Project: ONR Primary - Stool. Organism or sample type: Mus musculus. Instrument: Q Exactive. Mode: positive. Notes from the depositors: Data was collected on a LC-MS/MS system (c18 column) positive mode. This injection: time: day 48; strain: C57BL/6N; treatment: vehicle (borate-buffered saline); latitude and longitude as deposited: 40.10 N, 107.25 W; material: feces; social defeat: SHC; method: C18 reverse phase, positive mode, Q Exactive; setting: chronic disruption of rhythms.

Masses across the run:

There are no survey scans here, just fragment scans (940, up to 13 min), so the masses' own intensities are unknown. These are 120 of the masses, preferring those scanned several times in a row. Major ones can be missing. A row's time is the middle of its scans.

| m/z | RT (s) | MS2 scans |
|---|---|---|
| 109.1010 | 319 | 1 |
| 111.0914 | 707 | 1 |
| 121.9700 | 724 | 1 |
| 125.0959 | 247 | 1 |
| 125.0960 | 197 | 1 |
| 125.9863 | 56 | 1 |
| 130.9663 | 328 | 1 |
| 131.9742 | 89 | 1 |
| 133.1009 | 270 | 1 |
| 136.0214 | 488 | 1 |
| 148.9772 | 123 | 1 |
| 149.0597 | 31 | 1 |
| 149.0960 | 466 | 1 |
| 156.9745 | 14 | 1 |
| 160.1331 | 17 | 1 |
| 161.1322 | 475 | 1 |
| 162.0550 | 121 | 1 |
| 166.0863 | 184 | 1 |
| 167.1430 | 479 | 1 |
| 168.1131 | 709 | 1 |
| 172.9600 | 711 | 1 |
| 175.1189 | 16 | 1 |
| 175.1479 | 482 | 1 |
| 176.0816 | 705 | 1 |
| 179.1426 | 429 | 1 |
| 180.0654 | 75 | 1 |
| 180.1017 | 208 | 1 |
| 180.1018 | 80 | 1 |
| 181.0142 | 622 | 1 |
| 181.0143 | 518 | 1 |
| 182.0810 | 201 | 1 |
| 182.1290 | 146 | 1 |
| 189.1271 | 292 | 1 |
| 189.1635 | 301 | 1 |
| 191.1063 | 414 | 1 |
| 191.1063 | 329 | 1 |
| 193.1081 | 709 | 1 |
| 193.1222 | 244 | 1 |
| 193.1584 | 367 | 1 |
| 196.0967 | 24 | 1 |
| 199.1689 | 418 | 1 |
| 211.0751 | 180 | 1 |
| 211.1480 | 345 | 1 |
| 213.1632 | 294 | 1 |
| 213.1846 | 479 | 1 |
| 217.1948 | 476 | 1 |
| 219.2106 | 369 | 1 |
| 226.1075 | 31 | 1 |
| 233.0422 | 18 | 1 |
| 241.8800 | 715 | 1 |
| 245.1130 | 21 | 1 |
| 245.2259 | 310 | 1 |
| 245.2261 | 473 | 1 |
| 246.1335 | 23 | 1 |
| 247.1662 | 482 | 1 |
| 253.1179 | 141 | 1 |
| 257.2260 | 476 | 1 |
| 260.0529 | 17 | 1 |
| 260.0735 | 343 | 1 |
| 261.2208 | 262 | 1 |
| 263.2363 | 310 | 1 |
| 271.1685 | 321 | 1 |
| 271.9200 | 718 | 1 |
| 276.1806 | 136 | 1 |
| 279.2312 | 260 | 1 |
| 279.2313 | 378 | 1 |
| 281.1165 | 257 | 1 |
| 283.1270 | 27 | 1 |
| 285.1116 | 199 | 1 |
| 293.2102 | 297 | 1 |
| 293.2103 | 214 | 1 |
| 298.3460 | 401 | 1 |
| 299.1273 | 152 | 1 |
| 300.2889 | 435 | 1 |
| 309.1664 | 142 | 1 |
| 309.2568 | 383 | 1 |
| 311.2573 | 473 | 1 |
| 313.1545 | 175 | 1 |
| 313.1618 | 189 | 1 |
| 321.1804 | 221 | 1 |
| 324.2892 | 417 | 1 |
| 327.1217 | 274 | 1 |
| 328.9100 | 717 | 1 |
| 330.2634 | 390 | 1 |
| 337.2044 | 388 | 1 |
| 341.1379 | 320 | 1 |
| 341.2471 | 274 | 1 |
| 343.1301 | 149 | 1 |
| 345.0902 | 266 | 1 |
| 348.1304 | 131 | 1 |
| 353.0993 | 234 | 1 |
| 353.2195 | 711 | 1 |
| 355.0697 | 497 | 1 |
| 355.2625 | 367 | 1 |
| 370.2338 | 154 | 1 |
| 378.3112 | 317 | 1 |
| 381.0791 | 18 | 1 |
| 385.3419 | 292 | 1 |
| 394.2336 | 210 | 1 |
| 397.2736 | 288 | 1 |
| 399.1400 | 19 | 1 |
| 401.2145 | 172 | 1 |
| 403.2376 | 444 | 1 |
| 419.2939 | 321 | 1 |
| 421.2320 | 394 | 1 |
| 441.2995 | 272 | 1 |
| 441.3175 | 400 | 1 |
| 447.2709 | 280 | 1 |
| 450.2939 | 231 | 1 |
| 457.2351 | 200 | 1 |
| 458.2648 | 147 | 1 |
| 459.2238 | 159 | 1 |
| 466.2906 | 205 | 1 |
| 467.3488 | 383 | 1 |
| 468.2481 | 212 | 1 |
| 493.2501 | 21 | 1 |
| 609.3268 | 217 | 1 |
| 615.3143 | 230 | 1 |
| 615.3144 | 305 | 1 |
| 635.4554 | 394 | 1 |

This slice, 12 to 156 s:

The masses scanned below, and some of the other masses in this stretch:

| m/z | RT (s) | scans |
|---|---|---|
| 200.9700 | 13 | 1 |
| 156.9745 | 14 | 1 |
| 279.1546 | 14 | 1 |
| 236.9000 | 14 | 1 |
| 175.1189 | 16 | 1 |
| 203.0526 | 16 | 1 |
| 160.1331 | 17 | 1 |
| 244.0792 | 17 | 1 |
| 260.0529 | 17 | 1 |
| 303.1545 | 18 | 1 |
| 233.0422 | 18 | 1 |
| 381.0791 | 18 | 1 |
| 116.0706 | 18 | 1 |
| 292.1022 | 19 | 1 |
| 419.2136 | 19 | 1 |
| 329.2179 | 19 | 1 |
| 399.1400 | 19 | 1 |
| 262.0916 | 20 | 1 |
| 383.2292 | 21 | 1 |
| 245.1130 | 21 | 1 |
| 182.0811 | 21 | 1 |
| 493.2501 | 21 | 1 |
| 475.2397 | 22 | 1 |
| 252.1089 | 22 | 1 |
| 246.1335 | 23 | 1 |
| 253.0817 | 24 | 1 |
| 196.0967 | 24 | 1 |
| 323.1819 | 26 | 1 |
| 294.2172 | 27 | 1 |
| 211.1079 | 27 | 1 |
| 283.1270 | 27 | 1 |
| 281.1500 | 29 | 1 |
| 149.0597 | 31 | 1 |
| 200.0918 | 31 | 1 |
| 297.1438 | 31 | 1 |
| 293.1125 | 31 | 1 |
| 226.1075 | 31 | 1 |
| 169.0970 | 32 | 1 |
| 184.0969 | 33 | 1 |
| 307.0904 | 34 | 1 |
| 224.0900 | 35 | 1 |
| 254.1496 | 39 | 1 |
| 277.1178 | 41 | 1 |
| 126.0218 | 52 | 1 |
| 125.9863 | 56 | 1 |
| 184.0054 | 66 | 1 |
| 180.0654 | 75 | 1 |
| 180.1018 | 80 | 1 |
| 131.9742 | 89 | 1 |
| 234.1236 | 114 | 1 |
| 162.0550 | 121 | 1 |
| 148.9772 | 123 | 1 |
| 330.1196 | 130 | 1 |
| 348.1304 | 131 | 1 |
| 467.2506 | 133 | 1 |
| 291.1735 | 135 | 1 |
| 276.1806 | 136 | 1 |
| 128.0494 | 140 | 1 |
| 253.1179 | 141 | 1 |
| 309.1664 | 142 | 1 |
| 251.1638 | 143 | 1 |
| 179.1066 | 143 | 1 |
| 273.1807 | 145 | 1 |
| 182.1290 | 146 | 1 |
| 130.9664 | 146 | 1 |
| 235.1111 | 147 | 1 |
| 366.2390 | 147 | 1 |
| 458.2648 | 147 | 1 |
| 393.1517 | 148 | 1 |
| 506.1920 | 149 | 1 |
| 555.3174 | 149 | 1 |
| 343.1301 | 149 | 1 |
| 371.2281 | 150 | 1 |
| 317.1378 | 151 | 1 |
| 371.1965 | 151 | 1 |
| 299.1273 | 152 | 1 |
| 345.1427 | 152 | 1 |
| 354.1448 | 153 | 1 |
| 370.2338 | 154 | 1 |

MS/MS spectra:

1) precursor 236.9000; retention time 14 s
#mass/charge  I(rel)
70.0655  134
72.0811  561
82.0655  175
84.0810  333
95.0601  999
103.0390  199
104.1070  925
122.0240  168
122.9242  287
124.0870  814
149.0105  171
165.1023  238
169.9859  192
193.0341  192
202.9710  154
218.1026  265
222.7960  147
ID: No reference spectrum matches. No confident formula.

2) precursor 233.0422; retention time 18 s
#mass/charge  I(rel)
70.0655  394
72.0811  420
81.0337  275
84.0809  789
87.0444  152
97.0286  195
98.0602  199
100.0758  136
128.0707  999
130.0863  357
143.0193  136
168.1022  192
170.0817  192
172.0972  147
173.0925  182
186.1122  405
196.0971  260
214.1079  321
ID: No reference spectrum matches. No confident formula. Fragments with one fitting formula: 128.0707 C6H10NO2+, 100.0758 C5H10NO+, 98.0602 C5H8NO+, 97.0286 C5H5O2+, 87.0444 C4H7O2+, 84.0809 C5H10N+, 81.0337 C5H5O+, 72.0811 C4H10N+, 70.0655 C4H8N+. Commonly read as 84.0809 (lysine or pipecolate immonium), 70.0655 (proline immonium), though other structures fit.

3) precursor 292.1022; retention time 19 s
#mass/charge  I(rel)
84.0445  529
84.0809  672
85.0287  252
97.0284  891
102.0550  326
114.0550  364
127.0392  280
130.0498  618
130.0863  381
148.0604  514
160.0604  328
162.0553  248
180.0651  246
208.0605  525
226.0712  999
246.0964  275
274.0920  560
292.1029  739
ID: Composition C11H18NO8+; not identified further. (p = 1.00). Likely class: Carboxylic acids and derivatives.
Peak formulas, by exact mass:
  292.1029 = C11H18NO8+ precursor
  274.0920 = C11H16NO7+ (loss of H2O)
  246.0964 = C10H16NO6+ (loss of CH2O2)
  226.0712 = C10H12NO5+
  208.0605 = C10H10NO4+
  180.0651 = C9H10NO3+
  162.0553 = C9H8NO2+
  160.0604 = C6H10NO4+
  148.0604 = C5H10NO4+
  130.0863 = C6H12NO2+
  130.0498 = C5H8NO3+
  127.0392 = C6H7O3+
  114.0550 = C5H8NO2+
  102.0550 = C4H8NO2+
  97.0284 = C5H5O2+
  85.0287 = C4H5O2+
  84.0809 = C5H10N+
  84.0445 = C4H6NO+

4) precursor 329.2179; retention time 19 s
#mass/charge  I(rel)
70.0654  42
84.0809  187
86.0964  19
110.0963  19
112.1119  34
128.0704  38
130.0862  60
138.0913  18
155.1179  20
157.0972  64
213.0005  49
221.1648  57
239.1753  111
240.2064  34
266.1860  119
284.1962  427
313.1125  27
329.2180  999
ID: Composition C15H29N4O4+; not identified further. (p = 0.97). Likely class: Carboxylic acids and derivatives.
Peak formulas, by exact mass:
  329.2180 = C15H29N4O4+ precursor
  284.1962 = C14H26N3O3+ (loss of CH3NO)
  266.1860 = C14H24N3O2+ (loss of CH5NO2)
  240.2064 = C13H26N3O+ (loss of C2H3NO3)
  239.1753 = C13H23N2O2+ (loss of C2H6N2O2)
  221.1648 = C13H21N2O+
  157.0972 = C7H13N2O2+
  155.1179 = C8H15N2O+
  138.0913 = C8H12NO+
  130.0862 = C6H12NO2+
  128.0704 = C6H10NO2+
  112.1119 = C7H14N+
  110.0963 = C7H12N+
  86.0964 = C5H12N+
  84.0809 = C5H10N+
  70.0654 = C4H8N+
Possible structures for C15H28N4O4 [M+H]+ (probability):
  NC(CCCCN=CCC=NCCCCC(N)C(=O)O)C(=O)O (in silico) (14%)
  NC(CCCCN1C=CN(CCCCC(N)C(=O)O)C1)C(=O)O (9%)
  CC(C=NCCCCC(N)C(=O)O)=NCCCCC(N)C(=O)O (in silico) (5%)
  something else (72%)

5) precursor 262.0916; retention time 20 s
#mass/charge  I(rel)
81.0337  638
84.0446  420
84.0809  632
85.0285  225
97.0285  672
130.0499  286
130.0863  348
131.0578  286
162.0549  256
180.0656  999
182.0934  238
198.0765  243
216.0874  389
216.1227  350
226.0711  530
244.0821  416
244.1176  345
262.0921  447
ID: Composition C10H16NO7+; not identified further. (p = 0.94).
Peak formulas, by exact mass:
  262.0921 = C10H16NO7+ precursor
  244.0821 = C10H14NO6+ (loss of H2O)
  226.0711 = C10H12NO5+ (loss of 2 H2O)
  216.0874 = C9H14NO5+ (loss of CH2O2)
  198.0765 = C9H12NO4+ (loss of CH2O2 + H2O)
  180.0656 = C9H10NO3+
  162.0549 = C9H8NO2+
  130.0863 = C6H12NO2+
  130.0499 = C5H8NO3+
  97.0285 = C5H5O2+
  85.0285 = C4H5O2+
  84.0809 = C5H10N+
  84.0446 = C4H6NO+
  81.0337 = C5H5O+

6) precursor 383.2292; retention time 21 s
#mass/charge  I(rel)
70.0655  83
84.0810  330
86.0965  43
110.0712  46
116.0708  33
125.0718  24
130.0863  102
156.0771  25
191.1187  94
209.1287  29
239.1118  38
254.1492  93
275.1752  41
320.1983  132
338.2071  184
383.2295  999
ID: C18H31N4O5+; most likely C18H30N4O5 as [M+H]+. No structure assigned. (p = 0.92). Likely class: Carboxylic acids and derivatives.
Peak formulas, by exact mass:
  383.2295 = C18H31N4O5+ precursor
  338.2071 = C17H28N3O4+ (loss of CH3NO)
  275.1752 = C16H23N2O2+
  254.1492 = C12H20N3O3+
  209.1287 = C11H17N2O2+
  191.1187 = C11H15N2O+
  156.0771 = C6H10N3O2+
  130.0863 = C6H12NO2+
  125.0718 = C6H9N2O+
  116.0708 = C5H10NO2+
  110.0712 = C5H8N3+
  86.0965 = C5H12N+
  84.0810 = C5H10N+
  70.0655 = C4H8N+

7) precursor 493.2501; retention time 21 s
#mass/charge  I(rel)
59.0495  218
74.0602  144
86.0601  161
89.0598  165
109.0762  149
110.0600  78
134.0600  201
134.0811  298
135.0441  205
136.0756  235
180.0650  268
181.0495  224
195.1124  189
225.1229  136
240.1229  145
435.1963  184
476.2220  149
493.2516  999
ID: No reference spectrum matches. No confident formula. Fragments with one fitting formula: 136.0756 C8H10NO+, 134.0811 C5H12NO3+, 110.0600 C6H8NO+, 109.0762 C6H9N2+, 89.0598 C4H9O2+, 86.0601 C4H8NO+, 74.0602 C3H8NO+, 59.0495 C3H7O+. Commonly read as 136.0756 (tyrosine immonium), 89.0598 (polyethylene glycol unit), though other structures fit.

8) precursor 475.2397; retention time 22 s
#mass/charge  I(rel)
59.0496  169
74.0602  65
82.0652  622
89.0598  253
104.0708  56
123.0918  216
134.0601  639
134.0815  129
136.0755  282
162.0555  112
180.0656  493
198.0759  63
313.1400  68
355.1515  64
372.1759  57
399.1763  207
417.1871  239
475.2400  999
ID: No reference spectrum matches. No confident formula. Fragments with one fitting formula: 136.0755 C8H10NO+, 134.0815 C5H12NO3+, 123.0918 C7H11N2+, 104.0708 C4H10NO2+, 89.0598 C4H9O2+, 82.0652 C5H8N+, 74.0602 C3H8NO+, 59.0496 C3H7O+. Commonly read as 136.0755 (tyrosine immonium), 89.0598 (polyethylene glycol unit), though other structures fit.

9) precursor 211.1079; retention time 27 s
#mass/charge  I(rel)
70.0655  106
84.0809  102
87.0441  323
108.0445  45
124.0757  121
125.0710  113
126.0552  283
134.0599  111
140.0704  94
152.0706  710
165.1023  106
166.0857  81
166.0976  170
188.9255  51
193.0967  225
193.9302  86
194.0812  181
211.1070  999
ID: Composition C10H15N2O3+; not identified further. (p = 0.99).
Peak formulas, by exact mass:
  211.1070 = C10H15N2O3+ precursor
  194.0812 = C10H12NO3+ (loss of NH3)
  193.0967 = C10H13N2O2+ (loss of H2O)
  166.0857 = C9H12NO2+ (loss of CH3NO)
  165.1023 = C9H13N2O+ (loss of CH2O2)
  152.0706 = C8H10NO2+ (loss of C2H5NO)
  140.0704 = C7H10NO2+ (loss of C3H5NO)
  134.0599 = C8H8NO+ (loss of C2H7NO2)
  126.0552 = C6H8NO2+ (loss of C4H7NO)
  125.0710 = C6H9N2O+ (loss of C4H6O2)
  124.0757 = C7H10NO+ (loss of C3H5NO2)
  108.0445 = C6H6NO+
  87.0441 = C4H7O2+
  84.0809 = C5H10N+
  70.0655 = C4H8N+

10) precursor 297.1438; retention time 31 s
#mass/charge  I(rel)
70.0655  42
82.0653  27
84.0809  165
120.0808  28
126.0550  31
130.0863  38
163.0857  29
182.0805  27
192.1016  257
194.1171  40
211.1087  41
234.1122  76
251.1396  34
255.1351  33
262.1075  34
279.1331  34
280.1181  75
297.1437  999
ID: C14H21N2O5+; most likely C14H20N2O5 as [M+H]+. No structure assigned. (p = 0.82).
Peak formulas, by exact mass:
  297.1437 = C14H21N2O5+ precursor
  280.1181 = C14H18NO5+ (loss of NH3)
  279.1331 = C14H19N2O4+ (loss of H2O)
  262.1075 = C14H16NO4+ (loss of H2O + NH3)
  251.1396 = C13H19N2O3+ (loss of CH2O2)
  234.1122 = C13H16NO3+ (loss of CH5NO2)
  194.1171 = C11H16NO2+
  192.1016 = C11H14NO2+
  182.0805 = C9H12NO3+
  163.0857 = C9H11N2O+
  130.0863 = C6H12NO2+
  126.0550 = C6H8NO2+
  120.0808 = C8H10N+
  84.0809 = C5H10N+
  82.0653 = C5H8N+
  70.0655 = C4H8N+
Possible structures for C14H20N2O5 [M+H]+ (probability):
  NCCCC(NC(Cc1ccc(O)cc1)C(=O)O)C(=O)O (45%)
  something else (55%)

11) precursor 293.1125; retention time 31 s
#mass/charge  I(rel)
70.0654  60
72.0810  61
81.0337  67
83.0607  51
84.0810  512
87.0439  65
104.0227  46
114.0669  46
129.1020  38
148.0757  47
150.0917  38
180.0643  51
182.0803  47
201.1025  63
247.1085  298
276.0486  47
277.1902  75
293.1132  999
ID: C14H17N2O5+; most likely C14H16N2O5 as [M+H]+. No structure assigned. (p = 0.78).
Peak formulas, by exact mass:
  293.1132 = C14H17N2O5+ precursor
  247.1085 = C13H15N2O3+ (loss of CH2O2)
  201.1025 = C12H13N2O+ (loss of C2H4O4)
  182.0803 = C9H12NO3+
  150.0917 = C9H12NO+
  148.0757 = C9H10NO+
  129.1020 = C6H13N2O+
  87.0439 = C4H7O2+
  84.0810 = C5H10N+
  83.0607 = C4H7N2+
  81.0337 = C5H5O+
  72.0810 = C4H10N+
  70.0654 = C4H8N+

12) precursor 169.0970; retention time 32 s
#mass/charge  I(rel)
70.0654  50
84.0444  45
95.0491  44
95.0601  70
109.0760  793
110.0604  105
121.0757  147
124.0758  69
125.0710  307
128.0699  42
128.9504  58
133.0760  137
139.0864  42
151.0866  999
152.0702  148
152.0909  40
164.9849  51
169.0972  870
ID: Composition C8H13N2O2+; not identified further. (p = 0.99).
Peak formulas, by exact mass:
  169.0972 = C8H13N2O2+ precursor
  152.0702 = C8H10NO2+ (loss of NH3)
  151.0866 = C8H11N2O+ (loss of H2O)
  139.0864 = C7H11N2O+ (loss of CH2O)
  133.0760 = C8H9N2+ (loss of 2 H2O)
  128.0699 = C6H10NO2+ (loss of C2H3N)
  125.0710 = C6H9N2O+ (loss of C2H4O)
  124.0758 = C7H10NO+ (loss of CH3NO)
  121.0757 = C7H9N2+ (loss of CH4O2)
  110.0604 = C6H8NO+ (loss of C2H5NO)
  109.0760 = C6H9N2+ (loss of C2H4O2)
  95.0601 = C5H7N2+ (loss of C3H6O2)
  95.0491 = C6H7O+ (loss of C2H6N2O)
  84.0444 = C4H6NO+ (loss of C4H7NO)
  70.0654 = C4H8N+ (loss of C4H5NO2)

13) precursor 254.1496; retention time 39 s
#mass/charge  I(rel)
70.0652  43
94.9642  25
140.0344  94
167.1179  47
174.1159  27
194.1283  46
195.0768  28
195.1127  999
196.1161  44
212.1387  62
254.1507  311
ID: C12H20N3O3+; most likely C12H19N3O3 as [M+H]+. No structure assigned. (p = 0.96). Likely class: Carboxylic acids and derivatives.
Peak formulas, by exact mass:
  254.1507 = C12H20N3O3+ precursor
  212.1387 = C10H18N3O2+ (loss of C2H2O)
  195.1127 = C10H15N2O2+ (loss of C2H5NO)
  194.1283 = C10H16N3O+ (loss of C2H4O2)
  167.1179 = C9H15N2O+ (loss of C3H5NO2)
  140.0344 = C6H6NO3+
  70.0652 = C4H8N+
Possible structures for C12H19N3O3 [M+H]+ (probability):
  CC(=O)NCCCC1NC(=O)C2CCCN2C1=O (in silico) (22%)
  something else (78%)

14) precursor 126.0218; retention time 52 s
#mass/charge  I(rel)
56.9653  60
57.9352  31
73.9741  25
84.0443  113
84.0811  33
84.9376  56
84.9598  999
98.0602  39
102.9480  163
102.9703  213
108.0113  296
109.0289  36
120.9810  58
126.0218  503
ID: Composition C2H8NO3S+; not identified further. Much of the strong signal is not assigned to this ion.

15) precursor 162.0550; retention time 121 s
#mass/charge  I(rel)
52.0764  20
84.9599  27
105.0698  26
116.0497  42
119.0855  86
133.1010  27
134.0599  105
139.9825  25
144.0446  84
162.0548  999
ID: C9H8NO2+; most likely C9H7NO2 as [M+H]+. No structure assigned. (p = 0.95).
Peak formulas, by exact mass:
  162.0548 = C9H8NO2+ precursor
  144.0446 = C9H6NO+ (loss of H2O)
  134.0599 = C8H8NO+ (loss of CO)
  116.0497 = C8H6N+ (loss of CH2O2)
Possible structures for C9H7NO2 [M+H]+ (probability):
  3-hydroxy-1H-quinolin-2-one, O=c1[nH]c2ccccc2cc1O (6%)
  2,8-Quinolinediol, O=c1ccc2cccc(O)c2[nH]1 (6%)
  quinoline-2,6-diol, Oc1ccc2nc(O)ccc2c1 (6%)
  2,4-Quinolinediol, Oc1cc(O)c2ccccc2n1 (5%)
  something else (77%)

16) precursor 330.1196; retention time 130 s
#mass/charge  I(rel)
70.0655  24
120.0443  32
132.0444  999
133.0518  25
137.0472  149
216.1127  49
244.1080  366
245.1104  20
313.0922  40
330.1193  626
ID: The ion is best explained as C15H16N5O4+.
Peak formulas, by exact mass:
  330.1193 = C15H16N5O4+ precursor
  244.1080 = C13H14N3O2+ (loss of C2H2N2O2)
  216.1127 = C12H14N3O+
  137.0472 = C7H7NO2+•
  132.0444 = C8H6NO+

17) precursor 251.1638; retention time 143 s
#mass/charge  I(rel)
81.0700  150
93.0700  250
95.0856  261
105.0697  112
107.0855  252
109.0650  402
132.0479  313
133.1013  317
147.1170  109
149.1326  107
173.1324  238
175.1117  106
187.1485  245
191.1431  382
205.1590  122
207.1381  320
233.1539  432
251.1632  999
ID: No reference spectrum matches. No confident formula. Losses from the precursor: H2O to 233.1539, CH2O2 to 205.1590, C2H4O2 to 191.1431, CH2O2 + H2O to 187.1485. Fragments with one fitting formula: 173.1324 C13H17+, 149.1326 C11H17+, 147.1170 C11H15+, 133.1013 C10H13+, 109.0650 C7H9O+, 107.0855 C8H11+, 105.0697 C8H9+, 95.0856 C7H11+, 93.0700 C7H9+, 81.0700 C6H9+.

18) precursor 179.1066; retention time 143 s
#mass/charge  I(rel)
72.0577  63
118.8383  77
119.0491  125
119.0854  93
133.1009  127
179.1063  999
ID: C11H15O2+; most likely C11H14O2 as [M+H]+. No structure assigned. (p = 0.88).
Peak formulas, by exact mass:
  179.1063 = C11H15O2+ precursor
  133.1009 = C10H13+ (loss of CH2O2)
  119.0854 = C9H11+ (loss of C2H4O2)
  119.0491 = C8H7O+ (loss of C3H8O)
Possible structures for C11H14O2 [M+H]+ (probability):
  1-Phenylpropyl acetate, CCC(OC(C)=O)c1ccccc1 (6%)
  6-methyl-11-oxatricyclo[4.3.2.01,5]undec-8-en-10-one, CC12CC=CC3(CCCC13)C(=O)O2 (5%)
  something else (89%)

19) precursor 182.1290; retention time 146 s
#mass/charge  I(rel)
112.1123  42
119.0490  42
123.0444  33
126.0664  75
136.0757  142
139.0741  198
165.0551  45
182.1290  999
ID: Ion formula probably C9H16N3O+. (p = 0.79).
Peak formulas, by exact mass:
  182.1290 = C9H16N3O+ precursor
  139.0741 = C6H9N3O+•
  136.0757 = C8H10NO+ (loss of CH6N2)
  126.0664 = C5H8N3O+ (loss of C4H8)
  112.1123 = C7H14N+ (loss of C2H2N2O)

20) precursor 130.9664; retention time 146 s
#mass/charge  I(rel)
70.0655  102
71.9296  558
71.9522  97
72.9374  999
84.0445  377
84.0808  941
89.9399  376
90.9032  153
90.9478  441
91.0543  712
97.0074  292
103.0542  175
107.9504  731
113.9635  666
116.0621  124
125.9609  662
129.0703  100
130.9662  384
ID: Reads as inorganic or metal-containing ion. (p = 0.80)

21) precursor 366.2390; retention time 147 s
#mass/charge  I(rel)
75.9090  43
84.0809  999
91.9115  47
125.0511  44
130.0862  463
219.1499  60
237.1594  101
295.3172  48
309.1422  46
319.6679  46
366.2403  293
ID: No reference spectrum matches. Candidate ion formulas, none certain: C19H32N3O4+, score 0.12. Fragments with one fitting formula: 130.0862 C6H12NO2+, 84.0809 C5H10N+. Commonly read as 84.0809 (lysine or pipecolate immonium), though other structures fit.

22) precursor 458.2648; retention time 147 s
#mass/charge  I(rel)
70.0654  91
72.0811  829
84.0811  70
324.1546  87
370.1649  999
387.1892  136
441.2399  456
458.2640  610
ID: C25H36N3O5+; most likely C25H35N3O5 as [M+H]+. No structure assigned. A better scan would help confirm this. (p = 0.77).
Peak formulas, by exact mass:
  458.2640 = C25H36N3O5+ precursor
  441.2399 = C25H33N2O5+ (loss of NH3)
  370.1649 = C21H24NO5+ (loss of C4H12N2)
  324.1546 = C15H22N3O5+
  84.0811 = C5H10N+
  72.0811 = C4H10N+
  70.0654 = C4H8N+
Possible structures for C25H35N3O5 [M+H]+ (probability):
  NCCCCN(CCCNC(=O)CCc1ccc(O)cc1)C(=O)CCc1ccc(O)c(O)c1 (in silico) (7%)
  NCCCCN(CCCNC(=O)CCc1ccc(O)c(O)c1)C(=O)CCc1ccc(O)cc1 (in silico) (4%)
  something else (89%)

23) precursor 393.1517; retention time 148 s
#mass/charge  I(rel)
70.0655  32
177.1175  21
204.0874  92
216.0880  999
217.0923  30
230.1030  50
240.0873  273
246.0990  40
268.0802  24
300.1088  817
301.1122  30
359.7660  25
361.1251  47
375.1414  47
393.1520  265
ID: [M+H]+ of C16H20N6O6; best candidate, uncertain: COC(=O)NC(C(=O)OC)C(O)Cc1c(C)nc2n(C)c3nc[nH]c3c(=O)n12. (p = 0.67). Likely class: Carboxylic acids and derivatives.
Peak formulas, by exact mass:
  393.1520 = C16H21N6O6+ precursor
  375.1414 = C16H19N6O5+ (loss of H2O)
  361.1251 = C15H17N6O5+ (loss of CH4O)
  300.1088 = C14H14N5O3+ (loss of C2H7NO3)
  246.0990 = C11H12N5O2+
  216.0880 = C10H10N5O+
Possible structures for C16H20N6O6 [M+H]+ (probability):
  COC(=O)NC(C(=O)OC)C(O)Cc1c(C)nc2n(C)c3nc[nH]c3c(=O)n12 (67%)
  COC(=O)NC(CC(O)c1c(C)nc2n(C)c3nc[nH]c3c(=O)n12)C(=O)OC (in silico) (3%)
  something else (30%)

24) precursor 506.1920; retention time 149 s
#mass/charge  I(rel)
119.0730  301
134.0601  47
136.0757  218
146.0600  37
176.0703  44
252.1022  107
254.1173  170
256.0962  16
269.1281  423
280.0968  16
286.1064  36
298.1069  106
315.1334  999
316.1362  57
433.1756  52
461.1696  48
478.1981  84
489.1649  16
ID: C27H28N3O7+; most likely C27H27N3O7 as [M+H]+. No structure assigned. (p = 0.95). Likely class: Carboxylic acids and derivatives.
Peak formulas, by exact mass:
  478.1981 = C26H28N3O6+ (loss of CO)
  461.1696 = C26H25N2O6+ (loss of CH3NO)
  433.1756 = C25H25N2O5+ (loss of C2H3NO2)
  315.1334 = C17H19N2O4+
  298.1069 = C17H16NO4+
  269.1281 = C16H17N2O2+
  254.1173 = C16H16NO2+
  252.1022 = C16H14NO2+
  176.0703 = C10H10NO2+
  136.0757 = C8H10NO+
  134.0601 = C8H8NO+
  119.0730 = C8H9N+•

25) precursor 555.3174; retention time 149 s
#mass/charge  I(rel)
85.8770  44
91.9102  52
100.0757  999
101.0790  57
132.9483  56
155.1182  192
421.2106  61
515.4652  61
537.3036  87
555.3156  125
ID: C30H43N4O6+; most likely C30H42N4O6 as [M+H]+. No structure assigned. A better scan would help confirm this. (p = 0.87).
Peak formulas, by exact mass:
  555.3156 = C30H43N4O6+ precursor
  421.2106 = C25H29N2O4+
  155.1182 = C8H15N2O+
  100.0757 = C5H10NO+

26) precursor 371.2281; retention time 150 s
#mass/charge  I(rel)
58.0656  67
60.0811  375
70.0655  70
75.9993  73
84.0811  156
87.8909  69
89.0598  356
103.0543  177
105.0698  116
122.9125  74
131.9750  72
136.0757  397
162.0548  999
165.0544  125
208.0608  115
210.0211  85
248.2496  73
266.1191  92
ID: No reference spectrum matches. No confident formula. Fragments with one fitting formula: 136.0757 C8H10NO+, 105.0698 C8H9+, 103.0543 C8H7+, 89.0598 C4H9O2+, 84.0811 C5H10N+, 70.0655 C4H8N+, 60.0811 C3H10N+, 58.0656 C3H8N+. Commonly read as 136.0757 (tyrosine immonium), 89.0598 (polyethylene glycol unit), 84.0811 (lysine or pipecolate immonium), though other structures fit.

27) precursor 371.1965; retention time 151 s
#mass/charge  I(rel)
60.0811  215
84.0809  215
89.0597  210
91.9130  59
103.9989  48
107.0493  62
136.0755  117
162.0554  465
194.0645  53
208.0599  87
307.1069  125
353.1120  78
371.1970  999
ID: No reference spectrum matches. Candidate ion formulas, none certain: C21H27N2O4+, score 0.79. Top candidate: [M+H]+ of C21H26N2O4. Assuming C21H27N2O4+: fragment formulas: 208.0599 C10H10NO4+, 162.0554 C9H8NO2+, 136.0755 C8H10NO+, 107.0493 C7H7O+, 84.0809 C5H10N+, 60.0811 C3H10N+.

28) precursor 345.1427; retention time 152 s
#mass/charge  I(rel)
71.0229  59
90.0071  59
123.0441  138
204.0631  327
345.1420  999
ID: Ion formula probably C16H22N2NaO5+. A better scan would help confirm this. (p = 0.69).
Peak formulas, by exact mass:
  345.1420 = C16H22N2NaO5+ precursor
  204.0631 = C9H11NNaO3+
  123.0441 = C7H7O2+

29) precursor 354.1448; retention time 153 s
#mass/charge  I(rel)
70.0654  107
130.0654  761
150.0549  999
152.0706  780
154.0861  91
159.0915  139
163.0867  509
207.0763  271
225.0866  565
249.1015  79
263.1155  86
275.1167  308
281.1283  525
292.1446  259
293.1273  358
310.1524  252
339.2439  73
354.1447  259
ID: C19H20N3O4+; most likely C19H19N3O4 as [M+H]+. No structure assigned. (p = 0.86).
Peak formulas, by exact mass:
  354.1447 = C19H20N3O4+ precursor
  293.1273 = C18H17N2O2+ (loss of CH3NO2)
  292.1446 = C18H18N3O+ (loss of CH2O3)
  281.1283 = C17H17N2O2+ (loss of C2H3NO2)
  275.1167 = C18H15N2O+ (loss of CH5NO3)
  249.1015 = C16H13N2O+
  225.0866 = C10H13N2O4+
  207.0763 = C10H11N2O3+
  163.0867 = C9H11N2O+
  159.0915 = C10H11N2+
  154.0861 = C8H12NO2+
  152.0706 = C8H10NO2+
  150.0549 = C8H8NO2+
  130.0654 = C9H8N+
  70.0654 = C4H8N+
Possible structures for C19H19N3O4 [M+H]+ (probability):
  Cc1ncc(CO)c(C2NC(C(=O)O)Cc3c2[nH]c2ccccc32)c1O (46%)
  Cc1ncc(CO)c(C=NC(Cc2c[nH]c3ccccc23)C(=O)O)c1O (9%)
  O=C(O)C1=CC(=CC=NC(Cc2c[nH]c3ccccc23)C(=O)O)CCN1 (3%)
  something else (42%)

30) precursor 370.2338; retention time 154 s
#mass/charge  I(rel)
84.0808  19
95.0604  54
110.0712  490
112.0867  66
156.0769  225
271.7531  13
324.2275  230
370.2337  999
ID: Ion formula probably C18H32N3O5+. (p = 0.84). Likely class: Carboxylic acids and derivatives.
Peak formulas, by exact mass:
  370.2337 = C18H32N3O5+ precursor
  324.2275 = C17H30N3O3+ (loss of CH2O2)
  156.0769 = C6H10N3O2+
  112.0867 = C5H10N3+
  110.0712 = C5H8N3+
  95.0604 = C5H7N2+

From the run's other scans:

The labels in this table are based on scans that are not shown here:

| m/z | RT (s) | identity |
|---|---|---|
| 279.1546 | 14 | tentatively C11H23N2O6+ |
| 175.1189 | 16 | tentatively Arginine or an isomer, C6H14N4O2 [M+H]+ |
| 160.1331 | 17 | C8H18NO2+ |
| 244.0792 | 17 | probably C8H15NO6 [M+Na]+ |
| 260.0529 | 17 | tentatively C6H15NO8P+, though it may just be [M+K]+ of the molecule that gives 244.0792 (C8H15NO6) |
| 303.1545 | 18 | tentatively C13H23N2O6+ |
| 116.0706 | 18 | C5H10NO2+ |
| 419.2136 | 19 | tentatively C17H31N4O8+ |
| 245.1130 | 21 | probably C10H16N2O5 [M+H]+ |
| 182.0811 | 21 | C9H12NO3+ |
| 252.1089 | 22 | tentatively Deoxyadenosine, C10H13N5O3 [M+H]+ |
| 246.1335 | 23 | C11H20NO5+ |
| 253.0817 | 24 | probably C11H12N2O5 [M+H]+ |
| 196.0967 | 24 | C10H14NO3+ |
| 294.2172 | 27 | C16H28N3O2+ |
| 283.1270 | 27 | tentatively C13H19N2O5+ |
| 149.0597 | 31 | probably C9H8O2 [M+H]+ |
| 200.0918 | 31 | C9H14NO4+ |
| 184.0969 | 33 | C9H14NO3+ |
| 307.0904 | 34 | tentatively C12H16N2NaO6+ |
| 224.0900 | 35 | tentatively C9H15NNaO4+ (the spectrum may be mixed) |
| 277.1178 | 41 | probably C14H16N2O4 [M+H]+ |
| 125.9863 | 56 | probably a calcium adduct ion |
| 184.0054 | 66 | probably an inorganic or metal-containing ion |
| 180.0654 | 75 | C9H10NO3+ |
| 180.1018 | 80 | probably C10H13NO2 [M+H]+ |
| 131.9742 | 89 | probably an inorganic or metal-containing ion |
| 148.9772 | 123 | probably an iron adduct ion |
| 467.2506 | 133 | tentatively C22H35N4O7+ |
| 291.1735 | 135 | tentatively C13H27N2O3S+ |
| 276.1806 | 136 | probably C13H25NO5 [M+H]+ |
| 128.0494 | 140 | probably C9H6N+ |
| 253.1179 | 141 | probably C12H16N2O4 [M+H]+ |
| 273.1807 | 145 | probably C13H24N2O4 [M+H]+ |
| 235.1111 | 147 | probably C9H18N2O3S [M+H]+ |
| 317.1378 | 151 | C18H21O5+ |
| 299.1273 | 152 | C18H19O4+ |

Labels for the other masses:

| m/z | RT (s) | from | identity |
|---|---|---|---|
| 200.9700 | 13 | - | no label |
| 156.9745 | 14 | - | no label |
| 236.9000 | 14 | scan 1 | no label |
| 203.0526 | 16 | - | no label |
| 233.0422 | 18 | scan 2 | no label |
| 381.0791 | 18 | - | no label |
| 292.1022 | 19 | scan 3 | C11H18NO8+ |
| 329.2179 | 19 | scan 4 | C15H29N4O4+ |
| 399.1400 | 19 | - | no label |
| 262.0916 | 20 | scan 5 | C10H16NO7+ |
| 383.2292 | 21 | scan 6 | probably C18H30N4O5 [M+H]+ |
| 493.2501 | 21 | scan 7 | no label |
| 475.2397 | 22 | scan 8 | no label |
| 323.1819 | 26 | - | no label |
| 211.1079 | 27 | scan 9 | C10H15N2O3+ |
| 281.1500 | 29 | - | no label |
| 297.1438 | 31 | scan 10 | probably C14H20N2O5 [M+H]+ |
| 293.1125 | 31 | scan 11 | probably C14H16N2O5 [M+H]+ |
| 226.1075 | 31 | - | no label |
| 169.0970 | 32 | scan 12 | C8H13N2O2+ |
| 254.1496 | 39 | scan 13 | probably C12H19N3O3 [M+H]+ |
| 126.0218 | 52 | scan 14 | probably C2H8NO3S+ (the spectrum may be mixed) |
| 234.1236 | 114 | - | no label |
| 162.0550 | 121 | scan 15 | probably C9H7NO2 [M+H]+ |
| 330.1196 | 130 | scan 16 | C15H16N5O4+ |
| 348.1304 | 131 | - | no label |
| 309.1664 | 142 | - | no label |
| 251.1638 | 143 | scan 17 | no label |
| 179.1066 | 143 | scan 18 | probably C11H14O2 [M+H]+ |
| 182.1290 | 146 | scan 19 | tentatively C9H16N3O+ |
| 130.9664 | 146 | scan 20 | probably an inorganic or metal-containing ion |
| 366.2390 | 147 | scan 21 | no label |
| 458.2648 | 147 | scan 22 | probably C25H35N3O5 [M+H]+ |
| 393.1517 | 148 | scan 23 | tentatively COC(=O)NC(C(=O)OC)C(O)Cc1c(C)nc2n(C)c3nc[nH]c3c(=O)n12, C16H20N6O6 [M+H]+ |
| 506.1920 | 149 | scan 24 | probably C27H27N3O7 [M+H]+ |
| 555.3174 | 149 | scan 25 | probably C30H42N4O6 [M+H]+ |
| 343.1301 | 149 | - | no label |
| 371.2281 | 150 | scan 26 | no label |
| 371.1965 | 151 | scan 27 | no label |
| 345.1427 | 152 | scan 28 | tentatively C16H22N2NaO5+ |
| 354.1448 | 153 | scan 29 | probably C19H19N3O4 [M+H]+ |
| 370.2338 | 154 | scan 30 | tentatively C18H32N3O5+ |